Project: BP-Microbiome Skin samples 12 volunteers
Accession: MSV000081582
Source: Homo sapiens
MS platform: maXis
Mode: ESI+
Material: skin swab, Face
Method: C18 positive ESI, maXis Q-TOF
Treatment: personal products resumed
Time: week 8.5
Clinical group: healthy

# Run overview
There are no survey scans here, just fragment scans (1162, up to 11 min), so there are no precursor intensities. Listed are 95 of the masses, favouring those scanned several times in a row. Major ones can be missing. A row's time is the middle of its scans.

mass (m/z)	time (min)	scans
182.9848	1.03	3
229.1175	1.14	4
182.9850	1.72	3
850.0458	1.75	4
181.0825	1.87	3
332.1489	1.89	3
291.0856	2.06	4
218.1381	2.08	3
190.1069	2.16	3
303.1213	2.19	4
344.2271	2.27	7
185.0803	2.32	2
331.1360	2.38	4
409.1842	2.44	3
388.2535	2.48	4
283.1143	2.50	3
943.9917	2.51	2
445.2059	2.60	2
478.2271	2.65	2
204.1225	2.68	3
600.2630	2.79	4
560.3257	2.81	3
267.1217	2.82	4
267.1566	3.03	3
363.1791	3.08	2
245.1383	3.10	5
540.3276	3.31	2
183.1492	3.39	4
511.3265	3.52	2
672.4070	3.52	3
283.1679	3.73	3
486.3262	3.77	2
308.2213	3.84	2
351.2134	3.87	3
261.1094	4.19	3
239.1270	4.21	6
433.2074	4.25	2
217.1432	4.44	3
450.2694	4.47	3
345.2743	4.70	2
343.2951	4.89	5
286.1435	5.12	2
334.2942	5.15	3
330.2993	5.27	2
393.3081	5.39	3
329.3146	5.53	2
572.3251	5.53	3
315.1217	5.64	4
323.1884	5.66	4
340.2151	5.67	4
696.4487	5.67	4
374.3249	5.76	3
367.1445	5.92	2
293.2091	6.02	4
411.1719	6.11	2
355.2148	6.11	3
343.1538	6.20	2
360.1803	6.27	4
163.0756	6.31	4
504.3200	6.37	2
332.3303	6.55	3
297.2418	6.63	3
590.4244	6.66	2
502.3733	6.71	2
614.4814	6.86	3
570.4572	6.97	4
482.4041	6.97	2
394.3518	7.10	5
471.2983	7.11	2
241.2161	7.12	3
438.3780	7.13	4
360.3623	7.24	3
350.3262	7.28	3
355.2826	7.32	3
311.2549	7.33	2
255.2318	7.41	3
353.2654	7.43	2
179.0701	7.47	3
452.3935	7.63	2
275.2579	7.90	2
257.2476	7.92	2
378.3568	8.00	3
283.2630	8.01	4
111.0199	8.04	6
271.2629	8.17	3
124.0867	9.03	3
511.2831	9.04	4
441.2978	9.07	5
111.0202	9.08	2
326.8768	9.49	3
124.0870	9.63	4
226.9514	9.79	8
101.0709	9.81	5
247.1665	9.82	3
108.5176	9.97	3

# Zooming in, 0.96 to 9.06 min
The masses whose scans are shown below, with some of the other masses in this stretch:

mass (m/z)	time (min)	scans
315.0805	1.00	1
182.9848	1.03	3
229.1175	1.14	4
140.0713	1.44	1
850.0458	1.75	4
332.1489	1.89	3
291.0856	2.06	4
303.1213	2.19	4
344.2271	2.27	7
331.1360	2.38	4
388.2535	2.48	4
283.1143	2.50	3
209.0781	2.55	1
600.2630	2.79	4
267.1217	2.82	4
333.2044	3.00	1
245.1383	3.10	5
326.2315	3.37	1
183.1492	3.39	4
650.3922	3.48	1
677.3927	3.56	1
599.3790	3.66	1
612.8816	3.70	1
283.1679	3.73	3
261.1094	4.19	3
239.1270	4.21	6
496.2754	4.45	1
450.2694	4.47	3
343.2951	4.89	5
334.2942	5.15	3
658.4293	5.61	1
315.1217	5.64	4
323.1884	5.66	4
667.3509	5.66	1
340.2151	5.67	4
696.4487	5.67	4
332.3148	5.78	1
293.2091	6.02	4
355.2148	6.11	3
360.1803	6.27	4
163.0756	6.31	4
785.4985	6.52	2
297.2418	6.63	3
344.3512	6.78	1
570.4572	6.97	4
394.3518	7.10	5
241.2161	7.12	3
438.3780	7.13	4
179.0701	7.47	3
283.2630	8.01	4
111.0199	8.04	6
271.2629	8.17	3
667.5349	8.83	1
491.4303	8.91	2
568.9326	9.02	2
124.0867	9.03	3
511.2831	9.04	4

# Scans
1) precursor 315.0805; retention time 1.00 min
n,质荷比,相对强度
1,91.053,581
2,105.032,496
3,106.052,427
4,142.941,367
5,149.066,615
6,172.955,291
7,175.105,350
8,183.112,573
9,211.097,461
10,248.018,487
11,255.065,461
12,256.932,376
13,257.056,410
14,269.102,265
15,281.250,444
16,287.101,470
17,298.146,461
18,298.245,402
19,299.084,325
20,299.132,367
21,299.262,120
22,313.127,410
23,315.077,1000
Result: The ion is C10H16N2NaO8+. Another ion of the same compound would help confirm this.

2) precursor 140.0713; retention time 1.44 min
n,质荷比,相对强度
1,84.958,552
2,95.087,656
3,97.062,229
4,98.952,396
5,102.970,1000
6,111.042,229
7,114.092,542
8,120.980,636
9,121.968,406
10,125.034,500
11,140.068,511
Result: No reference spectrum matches. No confident formula.

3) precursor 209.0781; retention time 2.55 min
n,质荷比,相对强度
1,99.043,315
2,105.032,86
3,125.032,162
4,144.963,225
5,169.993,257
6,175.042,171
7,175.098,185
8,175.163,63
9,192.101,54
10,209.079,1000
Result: Best ion formula, uncertain: C9H14NaO4+. Another ion of the same compound would help confirm this.

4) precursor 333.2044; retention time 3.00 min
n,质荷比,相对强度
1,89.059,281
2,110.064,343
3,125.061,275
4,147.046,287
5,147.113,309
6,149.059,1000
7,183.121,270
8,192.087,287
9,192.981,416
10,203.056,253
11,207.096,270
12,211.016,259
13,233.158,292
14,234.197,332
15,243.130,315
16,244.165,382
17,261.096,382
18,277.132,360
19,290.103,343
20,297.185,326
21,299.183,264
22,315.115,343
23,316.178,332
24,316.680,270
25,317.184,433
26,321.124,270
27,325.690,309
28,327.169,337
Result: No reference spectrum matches. No confident formula. Mass differences fit NH3 to 316.178. Small ions: 125.061 C7H9O2+, 89.059 C4H9O2+. Possible markers: 89.059 (polyethylene glycol unit).

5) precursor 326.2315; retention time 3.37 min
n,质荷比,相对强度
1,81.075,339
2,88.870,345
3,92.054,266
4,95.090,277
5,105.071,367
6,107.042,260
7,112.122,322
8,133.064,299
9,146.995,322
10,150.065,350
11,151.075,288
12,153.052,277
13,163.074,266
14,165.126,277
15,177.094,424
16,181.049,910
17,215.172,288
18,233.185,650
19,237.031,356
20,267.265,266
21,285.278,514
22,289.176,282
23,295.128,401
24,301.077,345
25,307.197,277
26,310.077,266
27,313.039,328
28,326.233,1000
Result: Best ion formula, uncertain: C18H32NO4+. This scan alone may not settle the call. Much of the strong signal is not assigned to this ion.

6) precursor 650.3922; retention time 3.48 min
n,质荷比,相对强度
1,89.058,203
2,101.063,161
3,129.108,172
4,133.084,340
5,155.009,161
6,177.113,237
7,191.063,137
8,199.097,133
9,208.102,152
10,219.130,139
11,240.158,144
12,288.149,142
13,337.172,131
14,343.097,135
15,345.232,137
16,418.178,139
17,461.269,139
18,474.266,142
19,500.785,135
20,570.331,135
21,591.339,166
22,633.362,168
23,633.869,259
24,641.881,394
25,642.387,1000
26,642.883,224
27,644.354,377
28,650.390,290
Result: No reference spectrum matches. No confident formula. Mass differences fit NH3 to 633.362. Small ions: 89.058 C4H9O2+. Possible markers: 89.058 (polyethylene glycol unit).

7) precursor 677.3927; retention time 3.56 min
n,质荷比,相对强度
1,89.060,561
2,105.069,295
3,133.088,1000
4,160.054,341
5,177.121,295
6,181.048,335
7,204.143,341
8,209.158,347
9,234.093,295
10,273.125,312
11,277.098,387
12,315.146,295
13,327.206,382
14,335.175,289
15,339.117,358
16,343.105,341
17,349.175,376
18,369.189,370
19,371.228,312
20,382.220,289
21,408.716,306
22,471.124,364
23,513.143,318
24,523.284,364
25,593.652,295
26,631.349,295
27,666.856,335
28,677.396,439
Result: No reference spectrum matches. No confident formula. Mass differences fit C2H6O to 631.349. Small ions: 89.060 C4H9O2+. Possible markers: 89.060 (polyethylene glycol unit).

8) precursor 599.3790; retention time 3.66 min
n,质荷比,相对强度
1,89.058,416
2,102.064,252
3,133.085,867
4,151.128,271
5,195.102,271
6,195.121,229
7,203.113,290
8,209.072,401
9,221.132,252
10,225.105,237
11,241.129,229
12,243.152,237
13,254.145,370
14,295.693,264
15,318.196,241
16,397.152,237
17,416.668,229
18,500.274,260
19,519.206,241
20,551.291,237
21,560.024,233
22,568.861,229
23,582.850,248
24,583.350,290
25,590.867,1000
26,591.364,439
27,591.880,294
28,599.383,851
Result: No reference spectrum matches. No confident formula. Small ions: 89.058 C4H9O2+. Possible markers: 89.058 (polyethylene glycol unit).

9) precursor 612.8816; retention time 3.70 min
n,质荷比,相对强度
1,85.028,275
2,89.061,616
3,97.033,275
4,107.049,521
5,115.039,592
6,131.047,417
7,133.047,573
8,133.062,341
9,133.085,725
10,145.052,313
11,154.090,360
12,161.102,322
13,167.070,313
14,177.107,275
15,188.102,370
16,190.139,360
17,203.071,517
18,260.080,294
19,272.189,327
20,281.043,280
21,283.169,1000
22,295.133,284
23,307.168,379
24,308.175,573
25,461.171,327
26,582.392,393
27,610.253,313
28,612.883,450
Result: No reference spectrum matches. No confident formula. Small ions: 115.039 C5H7O3+, 89.061 C4H9O2+. Possible markers: 89.061 (polyethylene glycol unit).

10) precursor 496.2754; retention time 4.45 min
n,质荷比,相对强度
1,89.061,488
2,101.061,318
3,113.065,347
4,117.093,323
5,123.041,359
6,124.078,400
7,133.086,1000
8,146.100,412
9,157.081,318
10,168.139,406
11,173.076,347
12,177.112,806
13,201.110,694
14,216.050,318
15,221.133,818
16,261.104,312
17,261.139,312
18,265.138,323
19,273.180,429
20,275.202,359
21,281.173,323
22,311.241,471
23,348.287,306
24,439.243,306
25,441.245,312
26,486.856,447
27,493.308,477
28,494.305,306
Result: Best ion formula, uncertain: C22H42NO11+. This spectrum alone may not be enough to confirm it. Much of the strong signal is not assigned to this ion.

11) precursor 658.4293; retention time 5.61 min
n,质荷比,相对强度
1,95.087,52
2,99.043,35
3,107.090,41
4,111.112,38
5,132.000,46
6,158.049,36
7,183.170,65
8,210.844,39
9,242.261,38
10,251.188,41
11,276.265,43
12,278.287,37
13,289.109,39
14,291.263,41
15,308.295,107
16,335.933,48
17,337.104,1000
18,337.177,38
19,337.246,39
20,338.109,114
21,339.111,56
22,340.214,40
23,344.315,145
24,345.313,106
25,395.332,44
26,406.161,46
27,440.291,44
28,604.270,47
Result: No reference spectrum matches. Candidate ion formulas, none certain: C36H61NNaO8+ 0.09. Small ions: 95.087 C7H11+.

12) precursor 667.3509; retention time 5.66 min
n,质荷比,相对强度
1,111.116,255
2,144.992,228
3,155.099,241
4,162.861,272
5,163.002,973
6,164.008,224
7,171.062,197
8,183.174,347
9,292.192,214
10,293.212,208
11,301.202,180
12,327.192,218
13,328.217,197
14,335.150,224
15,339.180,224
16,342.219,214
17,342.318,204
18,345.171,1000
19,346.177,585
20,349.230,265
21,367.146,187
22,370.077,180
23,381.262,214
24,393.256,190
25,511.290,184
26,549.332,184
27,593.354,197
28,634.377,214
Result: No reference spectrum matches. No confident formula. Mass differences fit C2H2O3 to 593.354. Small ions: 111.116 C8H15+.

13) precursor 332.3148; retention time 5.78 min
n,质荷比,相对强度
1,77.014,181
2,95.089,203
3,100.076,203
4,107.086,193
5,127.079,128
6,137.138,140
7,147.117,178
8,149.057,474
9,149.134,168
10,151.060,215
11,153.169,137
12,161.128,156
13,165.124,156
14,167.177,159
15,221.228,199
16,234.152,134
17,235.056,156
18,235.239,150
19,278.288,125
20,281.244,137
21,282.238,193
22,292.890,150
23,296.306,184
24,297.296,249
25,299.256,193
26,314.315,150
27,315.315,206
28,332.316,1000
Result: Best ion formula, uncertain: C19H42NO3+. Another ion of the same compound would help confirm this. Much of the strong signal is not assigned to this ion.

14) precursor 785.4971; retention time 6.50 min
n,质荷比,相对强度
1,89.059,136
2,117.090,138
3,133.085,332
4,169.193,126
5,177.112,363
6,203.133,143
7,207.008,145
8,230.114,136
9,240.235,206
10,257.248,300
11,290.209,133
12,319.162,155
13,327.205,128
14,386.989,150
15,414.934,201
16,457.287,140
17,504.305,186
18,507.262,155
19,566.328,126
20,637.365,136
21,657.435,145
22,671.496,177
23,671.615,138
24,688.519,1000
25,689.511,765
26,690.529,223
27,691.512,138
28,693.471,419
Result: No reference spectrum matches. No confident formula. Small ions: 89.059 C4H9O2+.

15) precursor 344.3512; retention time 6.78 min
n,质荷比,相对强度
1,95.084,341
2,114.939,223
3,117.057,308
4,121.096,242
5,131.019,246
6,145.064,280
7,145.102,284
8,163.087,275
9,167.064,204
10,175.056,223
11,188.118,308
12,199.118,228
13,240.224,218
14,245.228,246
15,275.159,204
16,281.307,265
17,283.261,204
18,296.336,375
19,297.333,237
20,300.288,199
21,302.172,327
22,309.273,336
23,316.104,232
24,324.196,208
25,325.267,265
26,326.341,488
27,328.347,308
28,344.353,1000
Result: Best ion formula, uncertain: C21H46NO2+. This scan alone may not settle the call. Much of the strong signal is not assigned to this ion.

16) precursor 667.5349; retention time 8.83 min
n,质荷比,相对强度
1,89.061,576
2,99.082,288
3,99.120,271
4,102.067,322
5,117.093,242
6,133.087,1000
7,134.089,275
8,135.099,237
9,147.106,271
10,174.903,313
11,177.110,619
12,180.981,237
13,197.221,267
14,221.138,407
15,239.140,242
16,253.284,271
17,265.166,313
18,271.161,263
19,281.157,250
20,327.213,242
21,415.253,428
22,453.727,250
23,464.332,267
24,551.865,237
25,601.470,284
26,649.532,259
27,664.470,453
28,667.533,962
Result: Best ion formula, uncertain: C36H75O10+. Much of the strong signal is not assigned to this ion.

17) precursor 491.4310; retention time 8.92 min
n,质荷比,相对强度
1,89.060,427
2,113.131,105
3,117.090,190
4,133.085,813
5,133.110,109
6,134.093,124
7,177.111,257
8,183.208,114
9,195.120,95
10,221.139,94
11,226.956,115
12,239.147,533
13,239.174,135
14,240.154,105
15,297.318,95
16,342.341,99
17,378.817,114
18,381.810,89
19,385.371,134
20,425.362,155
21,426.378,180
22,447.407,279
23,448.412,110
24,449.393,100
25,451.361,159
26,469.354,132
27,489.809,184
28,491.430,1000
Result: C28H59O6+; most likely C28H58O6 as [M+H]+. No structure assigned. Confidence 0.79.
Possible structures for C28H58O6 [M+H]+ (probability):
- 0.29 2-[2-[2-[2-(2-octadecoxyethoxy)ethoxy]ethoxy]ethoxy]ethanol, CCCCCCCCCCCCCCCCCCOCCOCCOCCOCCOCCO
- 0.09 CCCCCCCCCCCCOCCOCCOCCOCCOCCOCCCCCC
- 0.06 CCCCCCCCCCCCCOCCOCCOCCOCCOCCOCCCCC
- 0.06 CCCCCCCCCCOCCOCCOCCOCCOCCOCCCCCCCC
- 0.05 CCCCCCCCCC(CCCCCCC)COCCOCCOCCOCCOCCO
- 0.45 other
Peaks:
- m/z 117.090 C6H13O2+
- m/z 239.147 C10H23O6+
- m/z 425.362 C26H49O4+
- m/z 447.407 C26H55O5+ loss of C2H4O
- m/z 491.430 precursor

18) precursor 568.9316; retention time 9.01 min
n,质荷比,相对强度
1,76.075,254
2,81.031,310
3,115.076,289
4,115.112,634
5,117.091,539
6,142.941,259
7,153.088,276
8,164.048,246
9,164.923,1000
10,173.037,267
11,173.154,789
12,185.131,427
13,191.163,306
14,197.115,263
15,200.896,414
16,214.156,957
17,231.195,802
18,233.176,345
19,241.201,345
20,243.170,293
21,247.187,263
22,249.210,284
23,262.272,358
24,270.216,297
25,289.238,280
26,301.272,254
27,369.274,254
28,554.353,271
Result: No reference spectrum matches. No confident formula. Small ions: 76.075 C3H10NO+.

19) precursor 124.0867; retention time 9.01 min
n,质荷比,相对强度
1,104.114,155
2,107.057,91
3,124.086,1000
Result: The ion is C6H10N3+. This scan alone may not settle the call.

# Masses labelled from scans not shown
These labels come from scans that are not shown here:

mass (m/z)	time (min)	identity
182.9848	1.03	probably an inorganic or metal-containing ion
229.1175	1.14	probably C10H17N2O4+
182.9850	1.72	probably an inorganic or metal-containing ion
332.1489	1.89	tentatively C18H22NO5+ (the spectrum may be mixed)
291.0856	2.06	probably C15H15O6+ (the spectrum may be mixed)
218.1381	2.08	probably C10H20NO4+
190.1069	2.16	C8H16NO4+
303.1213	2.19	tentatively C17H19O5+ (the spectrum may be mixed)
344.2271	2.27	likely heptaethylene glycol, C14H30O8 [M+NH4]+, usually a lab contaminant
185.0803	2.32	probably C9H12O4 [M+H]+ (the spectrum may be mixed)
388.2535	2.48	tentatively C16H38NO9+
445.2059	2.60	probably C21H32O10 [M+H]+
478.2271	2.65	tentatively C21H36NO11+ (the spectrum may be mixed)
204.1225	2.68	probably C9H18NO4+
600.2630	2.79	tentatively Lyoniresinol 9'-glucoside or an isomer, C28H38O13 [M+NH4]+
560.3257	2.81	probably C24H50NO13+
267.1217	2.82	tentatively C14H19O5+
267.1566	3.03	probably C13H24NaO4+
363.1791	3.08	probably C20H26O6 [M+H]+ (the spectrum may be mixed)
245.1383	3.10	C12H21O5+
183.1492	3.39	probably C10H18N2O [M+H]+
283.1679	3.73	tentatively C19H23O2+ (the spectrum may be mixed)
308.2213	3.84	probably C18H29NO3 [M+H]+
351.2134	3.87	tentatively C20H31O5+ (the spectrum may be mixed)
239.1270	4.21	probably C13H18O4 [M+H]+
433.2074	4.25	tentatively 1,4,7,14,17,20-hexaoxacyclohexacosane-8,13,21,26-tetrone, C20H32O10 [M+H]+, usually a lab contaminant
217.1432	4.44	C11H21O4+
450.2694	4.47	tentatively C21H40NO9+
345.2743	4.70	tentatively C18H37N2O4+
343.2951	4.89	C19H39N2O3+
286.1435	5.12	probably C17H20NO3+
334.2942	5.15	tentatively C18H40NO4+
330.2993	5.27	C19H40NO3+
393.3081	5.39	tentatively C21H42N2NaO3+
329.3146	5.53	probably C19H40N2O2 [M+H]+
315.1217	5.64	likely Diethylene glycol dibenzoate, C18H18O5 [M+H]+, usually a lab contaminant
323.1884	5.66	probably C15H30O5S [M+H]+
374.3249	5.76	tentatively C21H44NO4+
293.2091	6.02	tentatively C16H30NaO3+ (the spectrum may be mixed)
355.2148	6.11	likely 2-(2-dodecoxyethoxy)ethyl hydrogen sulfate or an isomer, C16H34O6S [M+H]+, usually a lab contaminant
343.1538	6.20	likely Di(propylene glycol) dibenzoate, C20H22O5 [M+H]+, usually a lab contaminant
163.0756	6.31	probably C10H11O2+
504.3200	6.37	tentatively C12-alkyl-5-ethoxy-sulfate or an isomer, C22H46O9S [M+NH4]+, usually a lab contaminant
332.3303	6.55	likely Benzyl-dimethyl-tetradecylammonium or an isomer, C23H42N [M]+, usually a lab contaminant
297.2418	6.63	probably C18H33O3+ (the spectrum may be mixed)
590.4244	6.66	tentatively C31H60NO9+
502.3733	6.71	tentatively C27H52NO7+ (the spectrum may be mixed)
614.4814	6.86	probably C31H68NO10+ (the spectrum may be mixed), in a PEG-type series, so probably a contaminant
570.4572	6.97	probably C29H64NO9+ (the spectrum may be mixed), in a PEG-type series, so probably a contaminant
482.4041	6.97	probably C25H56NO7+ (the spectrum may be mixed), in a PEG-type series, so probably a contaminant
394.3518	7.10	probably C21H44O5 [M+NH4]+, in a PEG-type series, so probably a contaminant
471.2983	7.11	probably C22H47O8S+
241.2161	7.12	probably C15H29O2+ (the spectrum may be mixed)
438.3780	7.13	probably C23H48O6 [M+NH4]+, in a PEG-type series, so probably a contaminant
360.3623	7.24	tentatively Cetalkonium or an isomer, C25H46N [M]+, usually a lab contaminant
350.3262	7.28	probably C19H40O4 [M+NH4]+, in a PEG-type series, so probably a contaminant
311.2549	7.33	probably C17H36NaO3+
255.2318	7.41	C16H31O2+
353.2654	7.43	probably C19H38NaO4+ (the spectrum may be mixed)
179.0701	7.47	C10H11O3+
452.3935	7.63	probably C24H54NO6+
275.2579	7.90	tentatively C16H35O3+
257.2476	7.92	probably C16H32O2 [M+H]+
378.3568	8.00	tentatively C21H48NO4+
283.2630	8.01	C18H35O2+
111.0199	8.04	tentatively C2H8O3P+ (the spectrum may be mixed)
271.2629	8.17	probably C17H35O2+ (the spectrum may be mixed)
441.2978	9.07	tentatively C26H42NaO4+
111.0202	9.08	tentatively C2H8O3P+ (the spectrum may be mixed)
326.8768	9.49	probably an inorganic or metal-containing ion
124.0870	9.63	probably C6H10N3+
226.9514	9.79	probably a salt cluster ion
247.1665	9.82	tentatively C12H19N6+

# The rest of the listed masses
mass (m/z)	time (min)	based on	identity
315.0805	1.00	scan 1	probably C10H16N2NaO8+
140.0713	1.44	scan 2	unlabelled
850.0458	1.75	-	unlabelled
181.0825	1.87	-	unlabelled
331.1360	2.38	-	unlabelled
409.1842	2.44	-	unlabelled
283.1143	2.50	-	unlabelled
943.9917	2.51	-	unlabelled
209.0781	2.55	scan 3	tentatively C9H14NaO4+
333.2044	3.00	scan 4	unlabelled
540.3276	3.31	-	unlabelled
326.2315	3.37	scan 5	tentatively C18H32NO4+ (the spectrum may be mixed)
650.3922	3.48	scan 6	unlabelled
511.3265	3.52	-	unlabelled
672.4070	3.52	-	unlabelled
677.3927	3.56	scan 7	unlabelled
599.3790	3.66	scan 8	unlabelled
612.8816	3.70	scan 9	unlabelled
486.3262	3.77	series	probably a PEG-type polymer or detergent, in a series 44.026 Da apart in neutral mass
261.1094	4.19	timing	probably [M+Na]+ of the molecule that gives 239.1270 (C13H18O4)
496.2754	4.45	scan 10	tentatively C22H42NO11+ (the spectrum may be mixed)
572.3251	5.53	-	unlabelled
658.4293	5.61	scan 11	unlabelled
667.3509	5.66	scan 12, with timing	probably [2M+Na]+ of the molecule that gives 323.1884 (C15H30O5S)
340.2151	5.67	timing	probably [M+NH4]+ of the molecule that gives 323.1884 (C15H30O5S)
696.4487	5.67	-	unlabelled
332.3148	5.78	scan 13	tentatively C19H42NO3+ (the spectrum may be mixed)
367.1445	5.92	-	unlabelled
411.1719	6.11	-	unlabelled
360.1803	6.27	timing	probably [M+NH4]+ of the molecule that gives 343.1538 (likely Di(propylene glycol) dibenzoate), usually a lab contaminant
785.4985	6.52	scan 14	unlabelled
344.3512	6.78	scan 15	tentatively C21H46NO2+ (the spectrum may be mixed)
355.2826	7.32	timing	probably [M+Na]+ of the molecule that gives 350.3262 (C19H40O4), in a PEG-type series, so probably a contaminant
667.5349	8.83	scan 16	tentatively C36H75O10+ (the spectrum may be mixed)
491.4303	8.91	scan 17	probably C28H58O6 [M+H]+
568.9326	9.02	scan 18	unlabelled
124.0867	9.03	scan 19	probably C6H10N3+
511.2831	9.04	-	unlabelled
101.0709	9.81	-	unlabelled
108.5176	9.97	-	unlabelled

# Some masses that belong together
- At 4.21 min, 2 masses probably come from one molecule, C13H18O4: 239.1270 [M+H]+ and 261.1094 [M+Na]+.
- At 5.66 min, 3 masses probably come from one molecule, C15H30O5S: 323.1884 [M+H]+, 340.2151 [M+NH4]+ and 667.3509 [2M+Na]+.
- At 6.20 min, 2 masses probably come from one molecule, likely Di(propylene glycol) dibenzoate (C20H22O5), usually a lab contaminant: 343.1538 [M+H]+ and 360.1803 [M+NH4]+.
- At 7.28 min, 2 masses probably come from one molecule, C19H40O4, in a PEG-type series, so probably a contaminant: 350.3262 [M+NH4]+ and 355.2826 [M+Na]+.